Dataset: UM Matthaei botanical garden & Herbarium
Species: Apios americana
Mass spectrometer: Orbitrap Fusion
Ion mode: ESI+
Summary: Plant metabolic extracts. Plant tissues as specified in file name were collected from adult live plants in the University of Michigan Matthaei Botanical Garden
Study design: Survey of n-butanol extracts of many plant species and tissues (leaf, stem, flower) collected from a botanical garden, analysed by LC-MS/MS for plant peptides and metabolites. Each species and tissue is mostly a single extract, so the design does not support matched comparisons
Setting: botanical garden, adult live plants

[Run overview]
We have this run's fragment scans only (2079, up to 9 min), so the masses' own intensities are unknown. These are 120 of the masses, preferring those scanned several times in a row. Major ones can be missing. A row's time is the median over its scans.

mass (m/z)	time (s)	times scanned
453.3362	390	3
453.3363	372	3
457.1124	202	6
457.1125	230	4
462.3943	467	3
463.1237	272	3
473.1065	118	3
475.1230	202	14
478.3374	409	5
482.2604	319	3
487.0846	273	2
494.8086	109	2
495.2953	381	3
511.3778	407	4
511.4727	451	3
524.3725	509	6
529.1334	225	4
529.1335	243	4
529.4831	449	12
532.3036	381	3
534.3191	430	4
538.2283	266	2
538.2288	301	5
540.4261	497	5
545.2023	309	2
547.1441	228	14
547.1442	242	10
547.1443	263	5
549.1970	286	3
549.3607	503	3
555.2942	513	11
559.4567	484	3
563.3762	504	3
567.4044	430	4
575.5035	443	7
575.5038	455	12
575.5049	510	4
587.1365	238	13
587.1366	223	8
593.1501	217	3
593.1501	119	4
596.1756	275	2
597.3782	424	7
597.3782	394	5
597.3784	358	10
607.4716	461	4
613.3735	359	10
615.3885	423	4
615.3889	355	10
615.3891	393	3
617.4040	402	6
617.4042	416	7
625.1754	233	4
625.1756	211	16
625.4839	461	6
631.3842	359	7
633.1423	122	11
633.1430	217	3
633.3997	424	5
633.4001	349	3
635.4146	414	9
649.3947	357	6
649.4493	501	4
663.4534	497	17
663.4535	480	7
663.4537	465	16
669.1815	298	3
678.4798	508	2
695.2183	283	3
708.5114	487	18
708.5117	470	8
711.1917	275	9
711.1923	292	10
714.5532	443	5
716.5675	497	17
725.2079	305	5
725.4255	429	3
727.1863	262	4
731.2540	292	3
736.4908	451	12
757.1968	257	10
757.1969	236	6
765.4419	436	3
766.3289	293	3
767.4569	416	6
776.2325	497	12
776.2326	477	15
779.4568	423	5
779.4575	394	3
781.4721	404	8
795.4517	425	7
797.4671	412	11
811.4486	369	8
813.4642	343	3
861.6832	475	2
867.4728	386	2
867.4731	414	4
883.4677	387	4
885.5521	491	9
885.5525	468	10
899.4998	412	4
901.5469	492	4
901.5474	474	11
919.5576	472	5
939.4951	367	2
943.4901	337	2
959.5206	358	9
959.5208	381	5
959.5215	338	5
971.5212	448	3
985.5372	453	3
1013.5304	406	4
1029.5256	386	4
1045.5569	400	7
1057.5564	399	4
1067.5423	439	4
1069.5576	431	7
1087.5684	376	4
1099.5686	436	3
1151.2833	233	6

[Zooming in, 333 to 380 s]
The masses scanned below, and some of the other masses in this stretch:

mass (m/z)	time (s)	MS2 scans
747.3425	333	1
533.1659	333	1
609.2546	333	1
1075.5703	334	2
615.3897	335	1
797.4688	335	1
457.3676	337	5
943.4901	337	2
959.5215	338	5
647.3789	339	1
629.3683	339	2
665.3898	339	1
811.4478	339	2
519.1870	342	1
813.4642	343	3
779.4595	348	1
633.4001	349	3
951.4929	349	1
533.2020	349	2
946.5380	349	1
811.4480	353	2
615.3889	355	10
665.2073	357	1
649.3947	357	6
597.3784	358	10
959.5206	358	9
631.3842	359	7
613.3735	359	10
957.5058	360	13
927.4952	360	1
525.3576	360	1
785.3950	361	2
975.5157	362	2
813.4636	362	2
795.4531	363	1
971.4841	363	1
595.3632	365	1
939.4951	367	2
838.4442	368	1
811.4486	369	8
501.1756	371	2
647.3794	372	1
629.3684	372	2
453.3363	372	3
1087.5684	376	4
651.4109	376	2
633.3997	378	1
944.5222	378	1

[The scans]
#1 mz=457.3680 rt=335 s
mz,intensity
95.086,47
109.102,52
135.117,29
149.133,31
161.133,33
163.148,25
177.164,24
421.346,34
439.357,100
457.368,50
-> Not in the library, but it fragments like 2a-Acetoxy-3,22-stictandione (CC(=O)OC1CC2(C)C(CCC3(C)C2CCC2C4(C)CCC(C)(C)C(=O)C4CCC23C)C(C)(C)C1=O) offset by -42.0106 = -C2H2O. Likely C30H48O3, observed as [M+H]+. The scaffold is a hypothesis.
Fragment ions:
  95.086 = C7H11+
  109.102 = C8H13+
  135.117 = C10H15+
  149.133 = C11H17+
  161.133 = C12H17+
  163.148 = C12H19+
  177.164 = C13H21+
  421.346 = C30H45O+ (loss of 2 H2O)
  439.357 = C30H47O2+ (loss of H2O)
  457.368 = C30H49O3+ precursor

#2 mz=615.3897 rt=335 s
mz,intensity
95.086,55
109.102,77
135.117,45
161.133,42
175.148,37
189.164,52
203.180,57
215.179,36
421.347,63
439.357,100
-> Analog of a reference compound (CC(=O)OCC1(C)C(OC(C)=O)CCC2(C)CC3CCC4C(=CC(=O)C5C(C)(C)C(OC(C)=O)CCC45C)CC3(C)CC21); mass difference +15.9949, +O. That gives C36H54O8 ([M+H]+). Probably an extra oxygen (hydroxylated or oxidized form); the site is not known. The scaffold is a hypothesis.
Fragment ions:
  95.086 = C7H11+
  109.102 = C8H13+
  135.117 = C10H15+
  161.133 = C12H17+
  175.148 = C13H19+
  189.164 = C14H21+
  203.180 = C15H23+
  215.179 = C16H23+
  421.347 = C30H45O+ (loss of C6H10O7)
  439.357 = C30H47O2+ (loss of C6H8O6)

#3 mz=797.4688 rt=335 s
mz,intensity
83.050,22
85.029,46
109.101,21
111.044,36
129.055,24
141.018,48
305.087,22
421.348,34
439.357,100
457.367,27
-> C42H69O14+; most likely C42H68O14 as [M+H]+. No structure assigned. (p = 0.95). Likely class: Prenol lipids.
Fragment ions:
  83.050 = C5H7O+
  85.029 = C4H5O2+
  109.101 = C8H13+
  111.044 = C6H7O2+
  129.055 = C6H9O3+
  141.018 = C6H5O4+
  305.087 = C12H17O9+
  421.348 = C30H45O+
  439.357 = C30H47O2+
  457.367 = C30H49O3+

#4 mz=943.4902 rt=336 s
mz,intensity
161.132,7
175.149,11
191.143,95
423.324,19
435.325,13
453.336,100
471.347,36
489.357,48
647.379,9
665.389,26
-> C47H75O19+; most likely C47H74O19 as [M+H]+. No structure assigned. (p = 0.96).
Fragment ions:
  161.132 = C12H17+
  175.149 = C13H19+
  191.143 = C13H19O+
  423.324 = C29H43O2+
  435.325 = C30H43O2+
  453.336 = C30H45O3+
  471.347 = C30H47O4+
  489.357 = C30H49O5+
  647.379 = C36H55O10+
  665.389 = C36H57O11+

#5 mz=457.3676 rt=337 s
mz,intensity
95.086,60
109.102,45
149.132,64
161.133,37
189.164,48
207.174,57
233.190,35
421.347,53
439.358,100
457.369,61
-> Level 3: related to the [M+H]+ ion of Soyaspongenol C, CC1(C)C=CC2(C)CCC3(C)C(=CCC4C5(C)CCC(O)C(C)(CO)C5CCC43C)C2C1, with +O (+15.9949 Da). That gives C30H48O3 ([M+H]+). Most simply an extra oxygen (hydroxylated or oxidized form), position undetermined. The formula is firmer than the structure.
Fragment ions:
  95.086 = C7H11+
  109.102 = C8H13+
  149.132 = C11H17+
  161.133 = C12H17+
  189.164 = C14H21+
  207.174 = C14H23O+
  233.190 = C16H25O+
  439.358 = C30H47O2+ (loss of H2O)
  457.369 = C30H49O3+ precursor

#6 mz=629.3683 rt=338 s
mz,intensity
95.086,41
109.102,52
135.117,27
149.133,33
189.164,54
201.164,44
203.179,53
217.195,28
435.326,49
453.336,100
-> The ion is C36H53O9+. (p = 0.97).
Fragment ions:
  95.086 = C7H11+
  109.102 = C8H13+
  135.117 = C10H15+
  149.133 = C11H17+
  189.164 = C14H21+
  201.164 = C15H21+
  203.179 = C15H23+
  217.195 = C16H25+
  435.326 = C30H43O2+ (loss of C6H10O7)
  453.336 = C30H45O3+ (loss of C6H8O6)

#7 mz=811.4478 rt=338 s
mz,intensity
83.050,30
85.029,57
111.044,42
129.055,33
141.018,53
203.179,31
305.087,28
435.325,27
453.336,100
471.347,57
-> C42H67O15+; most likely C42H66O15 as [M+H]+. No structure assigned. (p = 0.99).
Fragment ions:
  83.050 = C5H7O+
  85.029 = C4H5O2+
  111.044 = C6H7O2+
  129.055 = C6H9O3+
  141.018 = C6H5O4+
  203.179 = C15H23+
  305.087 = C12H17O9+
  435.325 = C30H43O2+
  453.336 = C30H45O3+
  471.347 = C30H47O4+

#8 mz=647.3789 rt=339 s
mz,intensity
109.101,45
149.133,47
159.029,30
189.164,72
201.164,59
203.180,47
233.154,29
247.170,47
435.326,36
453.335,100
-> The ion is C36H55O10+. (p = 1.00).
Fragment ions:
  109.101 = C8H13+
  149.133 = C11H17+
  159.029 = C6H7O5+
  189.164 = C14H21+
  201.164 = C15H21+
  203.180 = C15H23+
  233.154 = C15H21O2+
  247.170 = C16H23O2+
  435.326 = C30H43O2+
  453.335 = C30H45O3+ (loss of C6H10O7)

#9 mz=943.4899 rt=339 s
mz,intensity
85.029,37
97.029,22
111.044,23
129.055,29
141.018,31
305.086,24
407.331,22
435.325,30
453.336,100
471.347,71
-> The ion is C47H75O19+. (p = 1.00).
Fragment ions:
  85.029 = C4H5O2+
  97.029 = C5H5O2+
  111.044 = C6H7O2+
  129.055 = C6H9O3+
  141.018 = C6H5O4+
  305.086 = C12H17O9+
  407.331 = C29H43O+
  435.325 = C30H43O2+
  453.336 = C30H45O3+
  471.347 = C30H47O4+

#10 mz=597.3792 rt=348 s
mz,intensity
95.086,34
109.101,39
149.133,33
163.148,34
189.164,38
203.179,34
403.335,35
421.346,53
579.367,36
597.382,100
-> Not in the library, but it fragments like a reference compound (CC(=O)OCC1(C)C(OC(C)=O)CCC2(C)CC3CCC4C(=CC(=O)C5C(C)(C)C(OC(C)=O)CCC45C)CC3(C)CC21) offset by -2.0157 = -H2. Ion C36H53O7+, neutral C36H52O7. Suggests two fewer hydrogens (one more ring or double bond). The link is tentative.
Fragment ions:
  95.086 = C7H11+
  109.101 = C8H13+
  149.133 = C11H17+
  163.148 = C12H19+
  189.164 = C14H21+
  203.179 = C15H23+
  403.335 = C30H43+ (loss of C6H10O7)
  421.346 = C30H45O+ (loss of C6H8O6)
  579.367 = C36H51O6+ (loss of H2O)
  597.382 = C36H53O7+ precursor

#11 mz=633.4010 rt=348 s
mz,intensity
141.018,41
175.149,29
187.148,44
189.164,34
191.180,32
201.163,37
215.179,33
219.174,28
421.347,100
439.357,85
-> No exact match. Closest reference: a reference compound, CC(=O)OCC1(C)C(OC(C)=O)CCC2(C)CC3CCC4=C(CC(=O)C5C4(C)CCC(OC(C)=O)C5(C)C)CC3(C)CC21 ([M+H]+ 599.3942), shifted by +34.0055 (+H2O2). Formula C36H56O9, [M+H]+. The link is tentative.
Fragment ions:
  141.018 = C6H5O4+
  175.149 = C13H19+
  187.148 = C14H19+
  189.164 = C14H21+
  191.180 = C14H23+
  201.163 = C15H21+
  215.179 = C16H23+
  219.174 = C15H23O+
  439.357 = C30H47O2+ (loss of C6H10O7)

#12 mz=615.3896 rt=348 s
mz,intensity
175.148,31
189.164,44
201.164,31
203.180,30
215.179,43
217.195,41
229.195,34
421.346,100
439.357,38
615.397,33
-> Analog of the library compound (CC(=O)OCC1(C)C(OC(C)=O)CCC2(C)CC3CCC4=C(CC(=O)C5C4(C)CCC(OC(C)=O)C5(C)C)CC3(C)CC21); mass difference +15.9949, +O. Ion C36H55O8+, neutral C36H54O8. Probably an extra oxygen (hydroxylated or oxidized form); the site is not known. Treat the relationship as a lead only.
Fragment ions:
  175.148 = C13H19+
  189.164 = C14H21+
  201.164 = C15H21+
  203.180 = C15H23+
  215.179 = C16H23+
  217.195 = C16H25+
  229.195 = C17H25+
  421.346 = C30H45O+ (loss of C6H10O7)
  439.357 = C30H47O2+ (loss of C6H8O6)

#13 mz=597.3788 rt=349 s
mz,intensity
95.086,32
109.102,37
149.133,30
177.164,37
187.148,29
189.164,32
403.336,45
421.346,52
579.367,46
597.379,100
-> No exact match. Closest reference: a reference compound, CC(=O)OCC1(C)C(OC(C)=O)CCC2(C)CC3CCC4C(=CC(=O)C5C(C)(C)C(OC(C)=O)CCC45C)CC3(C)CC21 ([M+H]+ 599.3942), shifted by -2.0157 (-H2). Ion C36H53O7+, neutral C36H52O7. Probably two fewer hydrogens (one more ring or double bond); the site is not known. The formula is firmer than the structure.
Fragment ions:
  95.086 = C7H11+
  109.102 = C8H13+
  149.133 = C11H17+
  177.164 = C13H21+
  187.148 = C14H19+
  189.164 = C14H21+
  403.336 = C30H43+ (loss of C6H10O7)
  421.346 = C30H45O+ (loss of C6H8O6)
  579.367 = C36H51O6+ (loss of H2O)
  597.379 = C36H53O7+ precursor

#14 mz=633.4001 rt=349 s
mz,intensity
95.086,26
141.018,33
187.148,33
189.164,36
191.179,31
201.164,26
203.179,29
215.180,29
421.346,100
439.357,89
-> The ion is C36H57O9+. (p = 1.00).
Fragment ions:
  95.086 = C7H11+
  141.018 = C6H5O4+
  187.148 = C14H19+
  189.164 = C14H21+
  191.179 = C14H23+
  201.164 = C15H21+
  203.179 = C15H23+
  215.180 = C16H23+
  421.346 = C30H45O+
  439.357 = C30H47O2+ (loss of C6H10O7)

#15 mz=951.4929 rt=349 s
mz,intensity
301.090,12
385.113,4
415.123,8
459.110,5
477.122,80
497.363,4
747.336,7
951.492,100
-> C47H76NaO18+; most likely C47H76O18 as [M+Na]+. No structure assigned. (p = 0.99).
Fragment ions:
  301.090 = C11H18NaO8+
  477.122 = C17H26NaO14+
  497.363 = C32H49O4+
  951.492 = C47H76NaO18+ precursor
Structure candidates for C47H76O18 [M+Na]+, most likely first:
  CC1OC(OC2C(OC3C(OC4CCC5(C)C(CCC6(C)C5CC=C5C7CC(C)(CO)CC(O)C7(C)CCC56C)C4(C)CO)OC(C(=O)O)C(O)C3O)OCC(O)C2O)C(O)C(O)C1O (20%)
  CC1OC(OC2C(OC3C(OC4CCC5(C)C(CCC6(C)C5CC=C5C7CC(C)(C)C(O)C(O)C7(C)CCC56C)C4(C)CO)OC(C(=O)O)C(O)C3O)OCC(O)C2O)C(O)C(O)C1O (3%)
  not listed (77%)

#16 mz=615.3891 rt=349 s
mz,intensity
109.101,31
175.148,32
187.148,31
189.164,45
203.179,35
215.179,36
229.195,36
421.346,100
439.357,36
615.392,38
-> Level 3: related to the [M+H]+ ion of a known compound, CC(=O)OCC1(C)C(OC(C)=O)CCC2(C)CC3CCC4=C(CC(=O)C5C4(C)CCC(OC(C)=O)C5(C)C)CC3(C)CC21, with +O (+15.9949 Da). Likely C36H54O8, observed as [M+H]+. Reads as an extra oxygen (hydroxylated or oxidized form). The formula is firmer than the structure.
Fragment ions:
  109.101 = C8H13+
  175.148 = C13H19+
  187.148 = C14H19+
  189.164 = C14H21+
  203.179 = C15H23+
  215.179 = C16H23+
  229.195 = C17H25+
  421.346 = C30H45O+ (loss of C6H10O7)
  439.357 = C30H47O2+ (loss of C6H8O6)
  615.392 = C36H55O8+ precursor

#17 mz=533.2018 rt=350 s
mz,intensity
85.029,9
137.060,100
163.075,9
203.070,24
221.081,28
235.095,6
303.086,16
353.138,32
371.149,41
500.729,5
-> The ion is C27H33O11+. (p = 0.99).
Fragment ions:
  85.029 = C4H5O2+
  137.060 = C8H9O2+
  163.075 = C10H11O2+
  203.070 = C12H11O3+
  221.081 = C12H13O4+
  303.086 = C16H15O6+
  353.138 = C21H21O5+ (loss of C6H12O6)
  371.149 = C21H23O6+ (loss of C6H10O5)

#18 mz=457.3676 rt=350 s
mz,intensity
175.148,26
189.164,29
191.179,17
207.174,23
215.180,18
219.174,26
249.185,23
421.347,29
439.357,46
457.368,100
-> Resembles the [M+H-H2O]+ spectrum of Protopanaxatriol (CC(C)=CCCC(C)(O)C1CCC2(C)C1C(O)CC1C3(C)CCC(O)C(C)(C)C3C(O)CC12C, m/z 459.3833); the precursor differs by -H2. Ion formula C30H49O3+. The scaffold is a hypothesis.
Fragment ions:
  175.148 = C13H19+
  189.164 = C14H21+
  191.179 = C14H23+
  207.174 = C14H23O+
  215.180 = C16H23+
  219.174 = C15H23O+
  421.347 = C30H45O+ (loss of 2 H2O)
  439.357 = C30H47O2+ (loss of H2O)
  457.368 = C30H49O3+ precursor

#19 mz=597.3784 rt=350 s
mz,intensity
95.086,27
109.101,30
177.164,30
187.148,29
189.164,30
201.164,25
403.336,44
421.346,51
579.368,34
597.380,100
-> Comes out with scan 16, and the two masses fit one molecule, C36H54O8, as [M+H]+ there and [M+H-H2O]+ here. So this ion is probably C36H53O7+.
Fragment ions:
  95.086 = C7H11+
  109.101 = C8H13+
  177.164 = C13H21+
  187.148 = C14H19+
  189.164 = C14H21+
  201.164 = C15H21+
  403.336 = C30H43+ (loss of C6H10O7)
  421.346 = C30H45O+ (loss of C6H8O6)
  579.368 = C36H51O6+ (loss of H2O)
  597.380 = C36H53O7+ precursor

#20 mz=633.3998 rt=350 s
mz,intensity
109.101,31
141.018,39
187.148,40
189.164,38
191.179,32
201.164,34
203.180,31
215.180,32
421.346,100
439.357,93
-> Level 3: related to the [M+H]+ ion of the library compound, CC(=O)OCC1(C)C(OC(C)=O)CCC2(C)CC3CCC4=C(CC(=O)C5C4(C)CCC(OC(C)=O)C5(C)C)CC3(C)CC21, with +H2O2 (+34.0055 Da). Ion C36H57O9+, neutral C36H56O9. The scaffold is a hypothesis.
Fragment ions:
  109.101 = C8H13+
  141.018 = C6H5O4+
  187.148 = C14H19+
  189.164 = C14H21+
  191.179 = C14H23+
  201.164 = C15H21+
  203.180 = C15H23+
  215.180 = C16H23+
  439.357 = C30H47O2+ (loss of C6H10O7)

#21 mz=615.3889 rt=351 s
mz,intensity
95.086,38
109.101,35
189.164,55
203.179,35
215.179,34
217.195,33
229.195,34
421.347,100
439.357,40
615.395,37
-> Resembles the [M+H]+ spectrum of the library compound (CC(=O)OCC1(C)C(OC(C)=O)CCC2(C)CC3CCC4=C(CC(=O)C5C4(C)CCC(OC(C)=O)C5(C)C)CC3(C)CC21, m/z 599.3942); the precursor differs by +O. So [M+H]+ of C36H54O8. Probably an extra oxygen (hydroxylated or oxidized form); the site is not known. The formula is firmer than the structure.
Fragment ions:
  95.086 = C7H11+
  109.101 = C8H13+
  189.164 = C14H21+
  203.179 = C15H23+
  215.179 = C16H23+
  217.195 = C16H25+
  229.195 = C17H25+
  421.347 = C30H45O+ (loss of C6H10O7)
  439.357 = C30H47O2+ (loss of C6H8O6)
  615.395 = C36H55O8+ precursor

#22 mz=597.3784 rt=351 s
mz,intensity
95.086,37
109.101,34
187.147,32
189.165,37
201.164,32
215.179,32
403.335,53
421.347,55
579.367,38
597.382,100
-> Appears at about the same time as scan 16, and together they fit one molecule, C36H54O8, as [M+H]+ there and [M+H-H2O]+ here. So this ion is probably C36H53O7+.
Fragment ions:
  95.086 = C7H11+
  109.101 = C8H13+
  187.147 = C14H19+
  189.165 = C14H21+
  201.164 = C15H21+
  215.179 = C16H23+
  403.335 = C30H43+ (loss of C6H10O7)
  421.347 = C30H45O+ (loss of C6H8O6)
  579.367 = C36H51O6+ (loss of H2O)
  597.382 = C36H53O7+ precursor

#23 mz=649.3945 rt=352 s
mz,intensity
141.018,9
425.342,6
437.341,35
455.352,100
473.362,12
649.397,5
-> C36H57O10+; most likely C36H56O10 as [M+H]+. No structure assigned. (p = 0.95).
Fragment ions:
  141.018 = C6H5O4+
  425.342 = C29H45O2+
  437.341 = C30H45O2+
  455.352 = C30H47O3+ (loss of C6H10O7)
  473.362 = C30H49O4+ (loss of C6H8O6)
  649.397 = C36H57O10+ precursor

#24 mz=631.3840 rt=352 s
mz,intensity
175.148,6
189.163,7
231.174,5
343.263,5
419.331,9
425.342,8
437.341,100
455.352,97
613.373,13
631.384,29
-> Comes out with scan 23, and the two masses fit one molecule, C36H56O10, as [M+H]+ there and [M+H-H2O]+ here. The ion is then C36H55O9+.
Fragment ions:
  175.148 = C13H19+
  189.163 = C14H21+
  231.174 = C16H23O+
  343.263 = C23H35O2+
  419.331 = C30H43O+
  425.342 = C29H45O2+
  437.341 = C30H45O2+ (loss of C6H10O7)
  455.352 = C30H47O3+ (loss of C6H8O6)
  613.373 = C36H53O8+ (loss of H2O)
  631.384 = C36H55O9+ precursor

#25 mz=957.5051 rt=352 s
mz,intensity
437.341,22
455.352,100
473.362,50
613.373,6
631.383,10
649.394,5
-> C48H77O19+; most likely C48H76O19 as [M+H]+. No structure assigned. (p = 0.93).
Fragment ions:
  437.341 = C30H45O2+
  455.352 = C30H47O3+
  473.362 = C30H49O4+
  613.373 = C36H53O8+
  631.383 = C36H55O9+
  649.394 = C36H57O10+
Structure candidates for C48H76O19 [M+H]+, most likely first:
  CC1OC(OC2C(OC3C(OC4CCC5(C)C(CCC6(C)C5CC=C5C7CC(C)(C)CC(O)C7(C)CC(=O)C56C)C4(C)CO)OC(C(=O)O)C(O)C3O)OC(CO)C(O)C2O)C(O)C(O)C1O (7%)
  CC1OC(OC2C(OC3C(OC4CCC5(C)C(CCC6(C)C5C(=O)C=C5C7CC(C)(C)CC(O)C7(C)CCC56C)C4(C)CO)OC(C(=O)O)C(O)C3O)OC(CO)C(O)C2O)C(O)C(O)C1O (4%)
  not listed (89%)

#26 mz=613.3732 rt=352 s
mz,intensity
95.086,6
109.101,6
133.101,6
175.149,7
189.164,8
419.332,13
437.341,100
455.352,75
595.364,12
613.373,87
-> The ion is C36H53O8+. (p = 0.99).
Fragment ions:
  95.086 = C7H11+
  109.101 = C8H13+
  133.101 = C10H13+
  175.149 = C13H19+
  189.164 = C14H21+
  419.332 = C30H43O+ (loss of C6H10O7)
  437.341 = C30H45O2+ (loss of C6H8O6)
  455.352 = C30H47O3+ (loss of C6H6O5)
  595.364 = C36H51O7+ (loss of H2O)
  613.373 = C36H53O8+ precursor

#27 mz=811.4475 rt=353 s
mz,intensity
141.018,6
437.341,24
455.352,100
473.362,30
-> C42H67O15+; most likely C42H66O15 as [M+H]+. No structure assigned. (p = 0.92).
Fragment ions:
  141.018 = C6H5O4+
  437.341 = C30H45O2+
  455.352 = C30H47O3+
  473.362 = C30H49O4+
Structure candidates for C42H66O15 [M+H]+, most likely first:
  Azukisaponin III, CC1(C(=O)O)CCC2(C)CCC3(C)C(=CCC4C5(C)CCC(OC6OC(C(=O)O)C(O)C(O)C6OC6OC(CO)C(O)C(O)C6O)C(C)(CO)C5CCC43C)C2C1 (10%)
  not listed (90%)

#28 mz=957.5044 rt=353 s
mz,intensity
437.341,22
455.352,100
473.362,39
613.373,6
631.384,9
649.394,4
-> C48H77O19+; most likely C48H76O19 as [M+H]+. No structure assigned. (p = 0.93).
Fragment ions:
  437.341 = C30H45O2+
  455.352 = C30H47O3+
  473.362 = C30H49O4+
  613.373 = C36H53O8+
  631.384 = C36H55O9+
  649.394 = C36H57O10+
Structure candidates for C48H76O19 [M+H]+, most likely first:
  CC1OC(OC2C(OC3C(OC4CCC5(C)C(CCC6(C)C5CC=C5C7CC(C)(C)CC(O)C7(C)CC(=O)C56C)C4(C)CO)OC(C(=O)O)C(O)C3O)OC(CO)C(O)C2O)C(O)C(O)C1O (7%)
  CC1OC(OC2C(OC3C(OC4CCC5(C)C(CCC6(C)C5C(=O)C=C5C7CC(C)(C)CC(O)C7(C)CCC56C)C4(C)CO)OC(C(=O)O)C(O)C3O)OC(CO)C(O)C2O)C(O)C(O)C1O (4%)
  not listed (89%)

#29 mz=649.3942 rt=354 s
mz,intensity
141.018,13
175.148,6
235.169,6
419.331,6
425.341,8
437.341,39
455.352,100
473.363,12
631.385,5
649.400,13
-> The ion is C36H57O10+. (p = 1.00).
Fragment ions:
  141.018 = C6H5O4+
  175.148 = C13H19+
  235.169 = C15H23O2+
  419.331 = C30H43O+
  425.341 = C29H45O2+
  437.341 = C30H45O2+
  455.352 = C30H47O3+ (loss of C6H10O7)
  473.363 = C30H49O4+ (loss of C6H8O6)
  631.385 = C36H55O9+ (loss of H2O)
  649.400 = C36H57O10+ precursor

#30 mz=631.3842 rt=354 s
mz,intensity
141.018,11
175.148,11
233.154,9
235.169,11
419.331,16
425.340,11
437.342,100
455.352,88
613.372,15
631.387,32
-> Comes out with scan 23, and together they fit one molecule, C36H56O10, as [M+H]+ there and [M+H-H2O]+ here. The ion is then C36H55O9+.
Fragment ions:
  141.018 = C6H5O4+
  175.148 = C13H19+
  233.154 = C15H21O2+
  235.169 = C15H23O2+
  419.331 = C30H43O+
  425.340 = C29H45O2+
  437.342 = C30H45O2+ (loss of C6H10O7)
  455.352 = C30H47O3+ (loss of C6H8O6)
  613.372 = C36H53O8+ (loss of H2O)
  631.387 = C36H55O9+ precursor

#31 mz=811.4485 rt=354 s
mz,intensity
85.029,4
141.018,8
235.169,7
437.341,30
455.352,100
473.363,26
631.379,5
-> C42H67O15+; most likely C42H66O15 as [M+H]+. No structure assigned. (p = 0.91).
Fragment ions:
  85.029 = C4H5O2+
  141.018 = C6H5O4+
  235.169 = C15H23O2+
  437.341 = C30H45O2+
  455.352 = C30H47O3+
  473.363 = C30H49O4+
Structure candidates for C42H66O15 [M+H]+, most likely first:
  Azukisaponin III, CC1(C(=O)O)CCC2(C)CCC3(C)C(=CCC4C5(C)CCC(OC6OC(C(=O)O)C(O)C(O)C6OC6OC(CO)C(O)C(O)C6O)C(C)(CO)C5CCC43C)C2C1 (10%)
  not listed (90%)

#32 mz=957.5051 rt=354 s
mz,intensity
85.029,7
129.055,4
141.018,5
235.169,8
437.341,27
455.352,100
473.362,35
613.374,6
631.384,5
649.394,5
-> C48H77O19+; most likely C48H76O19 as [M+H]+. No structure assigned. (p = 0.93).
Fragment ions:
  85.029 = C4H5O2+
  129.055 = C6H9O3+
  141.018 = C6H5O4+
  235.169 = C15H23O2+
  437.341 = C30H45O2+
  455.352 = C30H47O3+
  473.362 = C30H49O4+
  613.374 = C36H53O8+
  631.384 = C36H55O9+
  649.394 = C36H57O10+
Structure candidates for C48H76O19 [M+H]+, most likely first:
  CC1OC(OC2C(OC3C(OC4CCC5(C)C(CCC6(C)C5CC=C5C7CC(C)(C)CC(O)C7(C)CC(=O)C56C)C4(C)CO)OC(C(=O)O)C(O)C3O)OC(CO)C(O)C2O)C(O)C(O)C1O (7%)
  CC1OC(OC2C(OC3C(OC4CCC5(C)C(CCC6(C)C5C(=O)C=C5C7CC(C)(C)CC(O)C7(C)CCC56C)C4(C)CO)OC(C(=O)O)C(O)C3O)OC(CO)C(O)C2O)C(O)C(O)C1O (4%)
  not listed (89%)

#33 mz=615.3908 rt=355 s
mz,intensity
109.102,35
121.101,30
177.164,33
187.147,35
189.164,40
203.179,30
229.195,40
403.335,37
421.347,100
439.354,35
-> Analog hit: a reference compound | CC(=O)OCC1(C)C(OC(C)=O)CCC2(C)CC3CCC4=C(CC(=O)C5C4(C)CCC(OC(C)=O)C5(C)C)CC3(C)CC21 | [M+H]+ | delta +15.9949 | +O. Likely C36H54O8, observed as [M+H]+. Suggests an extra oxygen (hydroxylated or oxidized form). The scaffold is a hypothesis.
Fragment ions:
  109.102 = C8H13+
  121.101 = C9H13+
  177.164 = C13H21+
  187.147 = C14H19+
  189.164 = C14H21+
  203.179 = C15H23+
  229.195 = C17H25+
  421.347 = C30H45O+ (loss of C6H10O7)

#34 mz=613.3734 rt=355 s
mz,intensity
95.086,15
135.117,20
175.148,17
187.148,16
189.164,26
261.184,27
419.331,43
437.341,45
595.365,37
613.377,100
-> The ion is C36H53O8+. (p = 0.99).
Fragment ions:
  95.086 = C7H11+
  135.117 = C10H15+
  175.148 = C13H19+
  187.148 = C14H19+
  189.164 = C14H21+
  261.184 = C17H25O2+
  419.331 = C30H43O+ (loss of C6H10O7)
  437.341 = C30H45O2+ (loss of C6H8O6)
  595.365 = C36H51O7+ (loss of H2O)
  613.377 = C36H53O8+ precursor

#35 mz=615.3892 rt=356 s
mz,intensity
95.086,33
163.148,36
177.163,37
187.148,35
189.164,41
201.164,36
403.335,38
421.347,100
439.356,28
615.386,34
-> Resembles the [M+H]+ spectrum of a known compound (CC(=O)OCC1(C)C(OC(C)=O)CCC2(C)CC3CCC4=C(CC(=O)C5C4(C)CCC(OC(C)=O)C5(C)C)CC3(C)CC21, m/z 599.3942); the precursor differs by +O. Formula C36H54O8, [M+H]+. Most simply an extra oxygen (hydroxylated or oxidized form), position undetermined. Treat the relationship as a lead only.
Fragment ions:
  95.086 = C7H11+
  163.148 = C12H19+
  177.163 = C13H21+
  187.148 = C14H19+
  189.164 = C14H21+
  201.164 = C15H21+
  421.347 = C30H45O+ (loss of C6H10O7)
  439.356 = C30H47O2+ (loss of C6H8O6)
  615.386 = C36H55O8+ precursor

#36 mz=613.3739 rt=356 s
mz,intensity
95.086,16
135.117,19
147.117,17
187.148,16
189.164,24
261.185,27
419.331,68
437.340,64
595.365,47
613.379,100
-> Level 3: related to the [M+H]+ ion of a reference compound, CC(=O)OCC1(C)C(OC(C)=O)CCC2(C)CC3CCC4C(=CC(=O)C5C(C)(C)C(OC(C)=O)CCC45C)CC3(C)CC21, with +O -H2 (+13.9793 Da). Ion C36H53O8+, neutral C36H52O8. Treat the relationship as a lead only.
Fragment ions:
  95.086 = C7H11+
  135.117 = C10H15+
  147.117 = C11H15+
  187.148 = C14H19+
  189.164 = C14H21+
  261.185 = C17H25O2+
  419.331 = C30H43O+ (loss of C6H10O7)
  437.340 = C30H45O2+ (loss of C6H8O6)
  595.365 = C36H51O7+ (loss of H2O)
  613.379 = C36H53O8+ precursor

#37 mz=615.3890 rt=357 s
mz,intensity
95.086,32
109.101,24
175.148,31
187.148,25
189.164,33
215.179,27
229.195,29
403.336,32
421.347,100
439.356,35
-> Level 3: related to the [M+H]+ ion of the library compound, CC(=O)OCC1(C)C(OC(C)=O)CCC2(C)CC3CCC4C(=CC(=O)C5C(C)(C)C(OC(C)=O)CCC45C)CC3(C)CC21, with +O (+15.9949 Da). So [M+H]+ of C36H54O8. Likely change: an extra oxygen (hydroxylated or oxidized form). Treat the relationship as a lead only.
Fragment ions:
  95.086 = C7H11+
  109.101 = C8H13+
  175.148 = C13H19+
  187.148 = C14H19+
  189.164 = C14H21+
  215.179 = C16H23+
  229.195 = C17H25+
  421.347 = C30H45O+ (loss of C6H10O7)
  439.356 = C30H47O2+ (loss of C6H8O6)

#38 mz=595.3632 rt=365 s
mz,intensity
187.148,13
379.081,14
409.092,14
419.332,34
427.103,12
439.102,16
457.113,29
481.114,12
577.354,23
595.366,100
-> Ion formula probably C36H51O7+. (p = 0.69).
Fragment ions:
  187.148 = C14H19+
  419.332 = C30H43O+ (loss of C6H8O6)
  577.354 = C36H49O6+ (loss of H2O)
  595.366 = C36H51O7+ precursor

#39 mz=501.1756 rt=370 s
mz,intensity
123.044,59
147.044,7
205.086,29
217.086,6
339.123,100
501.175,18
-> The ion is C26H29O10+. (p = 0.98). Likely class: Isoflavonoids.
Fragment ions:
  123.044 = C7H7O2+
  147.044 = C9H7O2+
  205.086 = C12H13O3+
  217.086 = C13H13O3+
  339.123 = C20H19O5+ (loss of C6H10O5)
  501.175 = C26H29O10+ precursor

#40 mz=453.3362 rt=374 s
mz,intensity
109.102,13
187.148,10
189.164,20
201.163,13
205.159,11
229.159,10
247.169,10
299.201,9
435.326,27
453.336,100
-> Level 3: related to the [M+H-H2O]+ ion of Asiatic Acid, CC1CCC2(C(=O)O)CCC3(C)C(=CCC4C5(C)CC(O)C(O)C(C)(CO)C5CCC43C)C2C1C, with -H2O (-18.0106 Da). Ion formula C30H45O3+. The formula is firmer than the structure.
Fragment ions:
  109.102 = C8H13+
  187.148 = C14H19+
  189.164 = C14H21+
  201.163 = C15H21+
  205.159 = C14H21O+
  229.159 = C16H21O+
  247.169 = C16H23O2+
  435.326 = C30H43O2+ (loss of H2O)
  453.336 = C30H45O3+ precursor

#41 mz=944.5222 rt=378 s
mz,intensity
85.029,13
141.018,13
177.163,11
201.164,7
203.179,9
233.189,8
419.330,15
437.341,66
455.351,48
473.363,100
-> C47H78NO18+; most likely C47H74O18 as [M+NH4]+. No structure assigned. (p = 0.82).
Fragment ions:
  85.029 = C4H5O2+
  141.018 = C6H5O4+
  177.163 = C13H21+
  201.164 = C15H21+
  203.179 = C15H23+
  233.189 = C16H25O+
  419.330 = C30H43O+
  437.341 = C30H45O2+
  455.351 = C30H47O3+
  473.363 = C30H49O4+

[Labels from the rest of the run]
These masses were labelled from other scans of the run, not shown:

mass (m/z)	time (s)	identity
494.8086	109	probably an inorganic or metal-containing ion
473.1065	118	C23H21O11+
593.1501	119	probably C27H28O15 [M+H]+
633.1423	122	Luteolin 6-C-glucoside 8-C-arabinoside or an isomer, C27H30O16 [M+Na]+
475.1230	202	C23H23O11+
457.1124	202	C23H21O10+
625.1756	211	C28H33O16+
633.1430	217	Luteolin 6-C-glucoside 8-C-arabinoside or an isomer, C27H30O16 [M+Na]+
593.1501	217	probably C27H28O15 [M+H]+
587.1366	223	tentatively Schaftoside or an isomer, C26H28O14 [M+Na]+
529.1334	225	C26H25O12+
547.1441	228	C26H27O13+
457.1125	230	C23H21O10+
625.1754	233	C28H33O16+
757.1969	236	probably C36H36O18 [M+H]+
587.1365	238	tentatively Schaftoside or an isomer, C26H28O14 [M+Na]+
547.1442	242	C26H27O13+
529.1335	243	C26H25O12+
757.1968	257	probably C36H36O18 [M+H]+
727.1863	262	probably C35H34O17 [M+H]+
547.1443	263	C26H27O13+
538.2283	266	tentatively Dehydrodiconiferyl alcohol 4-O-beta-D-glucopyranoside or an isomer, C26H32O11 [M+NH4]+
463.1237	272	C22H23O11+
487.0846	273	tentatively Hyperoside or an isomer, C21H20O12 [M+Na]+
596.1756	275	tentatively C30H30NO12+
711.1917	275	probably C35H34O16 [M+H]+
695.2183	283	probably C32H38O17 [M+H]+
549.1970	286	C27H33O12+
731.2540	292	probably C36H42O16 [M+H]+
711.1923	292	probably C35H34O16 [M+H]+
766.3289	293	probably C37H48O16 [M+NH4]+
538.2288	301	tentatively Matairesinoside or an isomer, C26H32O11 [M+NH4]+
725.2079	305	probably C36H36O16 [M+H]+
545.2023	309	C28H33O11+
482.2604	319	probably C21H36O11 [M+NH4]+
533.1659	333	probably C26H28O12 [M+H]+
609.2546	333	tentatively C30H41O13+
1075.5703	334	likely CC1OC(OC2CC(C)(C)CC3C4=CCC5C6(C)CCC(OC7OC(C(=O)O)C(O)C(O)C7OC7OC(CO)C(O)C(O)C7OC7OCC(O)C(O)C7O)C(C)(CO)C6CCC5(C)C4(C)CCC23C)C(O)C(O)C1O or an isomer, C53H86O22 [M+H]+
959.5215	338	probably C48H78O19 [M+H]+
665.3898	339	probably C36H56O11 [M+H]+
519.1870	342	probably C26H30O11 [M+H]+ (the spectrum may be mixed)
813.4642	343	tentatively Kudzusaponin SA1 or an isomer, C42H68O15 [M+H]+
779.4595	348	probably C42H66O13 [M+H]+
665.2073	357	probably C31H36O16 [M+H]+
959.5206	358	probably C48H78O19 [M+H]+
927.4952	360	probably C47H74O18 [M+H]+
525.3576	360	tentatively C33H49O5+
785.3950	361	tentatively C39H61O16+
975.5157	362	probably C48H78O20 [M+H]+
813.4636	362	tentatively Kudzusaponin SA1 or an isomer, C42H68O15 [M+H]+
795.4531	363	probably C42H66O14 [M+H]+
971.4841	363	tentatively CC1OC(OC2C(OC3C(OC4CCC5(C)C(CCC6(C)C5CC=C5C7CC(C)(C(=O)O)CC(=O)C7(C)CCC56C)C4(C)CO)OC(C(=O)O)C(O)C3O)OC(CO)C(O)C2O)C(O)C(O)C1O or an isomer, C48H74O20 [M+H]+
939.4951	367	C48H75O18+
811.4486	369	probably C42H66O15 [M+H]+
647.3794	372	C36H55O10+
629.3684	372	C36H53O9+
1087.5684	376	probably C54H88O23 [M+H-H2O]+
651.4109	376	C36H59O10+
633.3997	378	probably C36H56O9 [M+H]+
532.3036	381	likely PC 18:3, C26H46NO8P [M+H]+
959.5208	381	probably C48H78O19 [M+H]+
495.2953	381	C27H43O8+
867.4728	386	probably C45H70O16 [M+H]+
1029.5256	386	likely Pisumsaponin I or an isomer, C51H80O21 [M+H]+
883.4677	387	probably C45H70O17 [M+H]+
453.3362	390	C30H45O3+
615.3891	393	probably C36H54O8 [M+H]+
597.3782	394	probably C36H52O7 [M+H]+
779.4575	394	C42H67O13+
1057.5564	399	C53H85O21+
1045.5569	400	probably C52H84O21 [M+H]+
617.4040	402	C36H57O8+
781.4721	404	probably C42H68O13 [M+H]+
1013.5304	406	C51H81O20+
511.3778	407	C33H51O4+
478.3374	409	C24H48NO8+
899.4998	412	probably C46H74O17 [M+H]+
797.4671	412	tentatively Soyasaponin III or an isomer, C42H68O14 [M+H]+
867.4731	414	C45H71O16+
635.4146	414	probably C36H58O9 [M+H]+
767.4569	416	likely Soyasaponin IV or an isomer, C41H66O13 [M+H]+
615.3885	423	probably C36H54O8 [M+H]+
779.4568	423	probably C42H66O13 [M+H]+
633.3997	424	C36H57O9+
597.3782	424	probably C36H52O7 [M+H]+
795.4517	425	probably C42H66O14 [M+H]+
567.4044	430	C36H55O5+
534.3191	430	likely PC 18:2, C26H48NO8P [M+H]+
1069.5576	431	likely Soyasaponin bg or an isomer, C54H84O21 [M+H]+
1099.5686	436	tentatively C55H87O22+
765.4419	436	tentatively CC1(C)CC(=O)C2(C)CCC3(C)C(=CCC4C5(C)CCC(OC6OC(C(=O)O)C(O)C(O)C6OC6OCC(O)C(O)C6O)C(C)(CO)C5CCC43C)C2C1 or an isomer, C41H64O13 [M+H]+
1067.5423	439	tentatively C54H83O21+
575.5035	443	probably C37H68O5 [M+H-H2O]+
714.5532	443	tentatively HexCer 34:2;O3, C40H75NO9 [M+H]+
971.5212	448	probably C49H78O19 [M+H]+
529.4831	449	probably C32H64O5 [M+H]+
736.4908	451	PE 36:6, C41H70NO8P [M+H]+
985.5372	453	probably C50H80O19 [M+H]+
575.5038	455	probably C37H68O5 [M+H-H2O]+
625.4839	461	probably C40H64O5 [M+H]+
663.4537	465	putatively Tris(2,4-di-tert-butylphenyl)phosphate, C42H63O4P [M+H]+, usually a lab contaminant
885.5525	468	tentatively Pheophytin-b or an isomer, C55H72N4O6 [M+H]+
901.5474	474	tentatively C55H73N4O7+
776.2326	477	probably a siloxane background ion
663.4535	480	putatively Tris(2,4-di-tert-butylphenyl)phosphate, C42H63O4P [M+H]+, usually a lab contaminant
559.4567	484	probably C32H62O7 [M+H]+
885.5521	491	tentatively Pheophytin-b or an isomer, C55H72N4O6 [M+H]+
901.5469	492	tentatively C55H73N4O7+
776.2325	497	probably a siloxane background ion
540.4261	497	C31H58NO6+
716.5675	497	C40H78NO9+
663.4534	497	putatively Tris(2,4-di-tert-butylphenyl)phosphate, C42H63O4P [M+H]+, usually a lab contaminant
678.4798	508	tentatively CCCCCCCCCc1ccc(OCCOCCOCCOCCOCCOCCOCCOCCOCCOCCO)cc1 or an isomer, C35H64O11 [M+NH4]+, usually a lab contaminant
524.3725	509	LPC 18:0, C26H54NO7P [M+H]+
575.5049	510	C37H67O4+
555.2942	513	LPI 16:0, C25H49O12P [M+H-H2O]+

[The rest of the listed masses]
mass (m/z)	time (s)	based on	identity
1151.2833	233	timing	probably [2M+Na]+ of the molecule that gives 587.1365 (tentatively Schaftoside or an isomer)
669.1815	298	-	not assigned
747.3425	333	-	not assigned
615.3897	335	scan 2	probably C36H54O8 [M+H]+
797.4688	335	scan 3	probably C42H68O14 [M+H]+
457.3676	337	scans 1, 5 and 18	probably C30H48O3 [M+H]+
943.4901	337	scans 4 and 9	probably C47H74O19 [M+H]+
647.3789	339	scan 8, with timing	probably [M+H-H2O]+ of the molecule that gives 665.3898 (C36H56O11)
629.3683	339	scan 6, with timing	probably [M+H-2H2O]+ of the molecule that gives 665.3898 (C36H56O11)
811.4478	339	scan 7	probably C42H66O15 [M+H]+
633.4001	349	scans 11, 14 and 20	probably C36H56O9 [M+H]+
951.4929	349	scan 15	probably C47H76O18 [M+Na]+
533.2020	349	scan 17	C27H33O11+
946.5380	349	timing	probably [M+NH4]+ of the molecule that gives 951.4929 (C47H76O18)
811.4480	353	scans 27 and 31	probably C42H66O15 [M+H]+
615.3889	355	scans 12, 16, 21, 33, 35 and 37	probably C36H54O8 [M+H]+
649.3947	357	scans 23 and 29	probably C36H56O10 [M+H]+
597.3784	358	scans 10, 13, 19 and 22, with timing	probably [M+H-H2O]+ of the molecule that gives 615.3889 (C36H54O8)
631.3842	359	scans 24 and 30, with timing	probably [M+H-H2O]+ of the molecule that gives 649.3947 (C36H56O10)
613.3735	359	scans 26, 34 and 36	probably C36H52O8 [M+H]+
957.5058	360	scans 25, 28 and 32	probably C48H76O19 [M+H]+
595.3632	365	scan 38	tentatively C36H51O7+
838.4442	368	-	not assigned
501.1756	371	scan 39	C26H29O10+
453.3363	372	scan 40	C30H45O3+
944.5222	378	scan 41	probably C47H74O18 [M+NH4]+
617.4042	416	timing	probably [M+H-H2O]+ of the molecule that gives 635.4146 (C36H58O9)
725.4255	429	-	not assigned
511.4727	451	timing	probably [M+H-H2O]+ of the molecule that gives 529.4831 (C32H64O5)
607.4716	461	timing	probably [M+H-H2O]+ of the molecule that gives 625.4839 (C40H64O5)
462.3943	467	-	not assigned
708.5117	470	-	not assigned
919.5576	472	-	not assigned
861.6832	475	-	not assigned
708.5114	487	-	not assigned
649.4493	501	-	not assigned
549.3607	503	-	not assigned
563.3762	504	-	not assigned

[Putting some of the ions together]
- At 238 s, 2 masses probably come from one molecule, tentatively Schaftoside or an isomer (C26H28O14): 587.1365 [M+Na]+ and 1151.2833 [2M+Na]+.
- At 339 s, 3 masses probably come from one molecule, C36H56O11: 665.3898 [M+H]+, 647.3789 [M+H-H2O]+ and 629.3683 [M+H-2H2O]+.
- At 349 s, 2 masses probably come from one molecule, C47H76O18: 951.4929 [M+Na]+ and 946.5380 [M+NH4]+.
- At 355 s, 2 masses probably come from one molecule, C36H54O8: 615.3889 [M+H]+ and 597.3784 [M+H-H2O]+.
- At 357 s, 2 masses probably come from one molecule, C36H56O10: 649.3947 [M+H]+ and 631.3842 [M+H-H2O]+.
- At 414 s, 2 masses probably come from one molecule, C36H58O9: 635.4146 [M+H]+ and 617.4042 [M+H-H2O]+.
- At 449 s, 2 masses probably come from one molecule, C32H64O5: 529.4831 [M+H]+ and 511.4727 [M+H-H2O]+.
- At 461 s, 2 masses probably come from one molecule, C40H64O5: 625.4839 [M+H]+ and 607.4716 [M+H-H2O]+.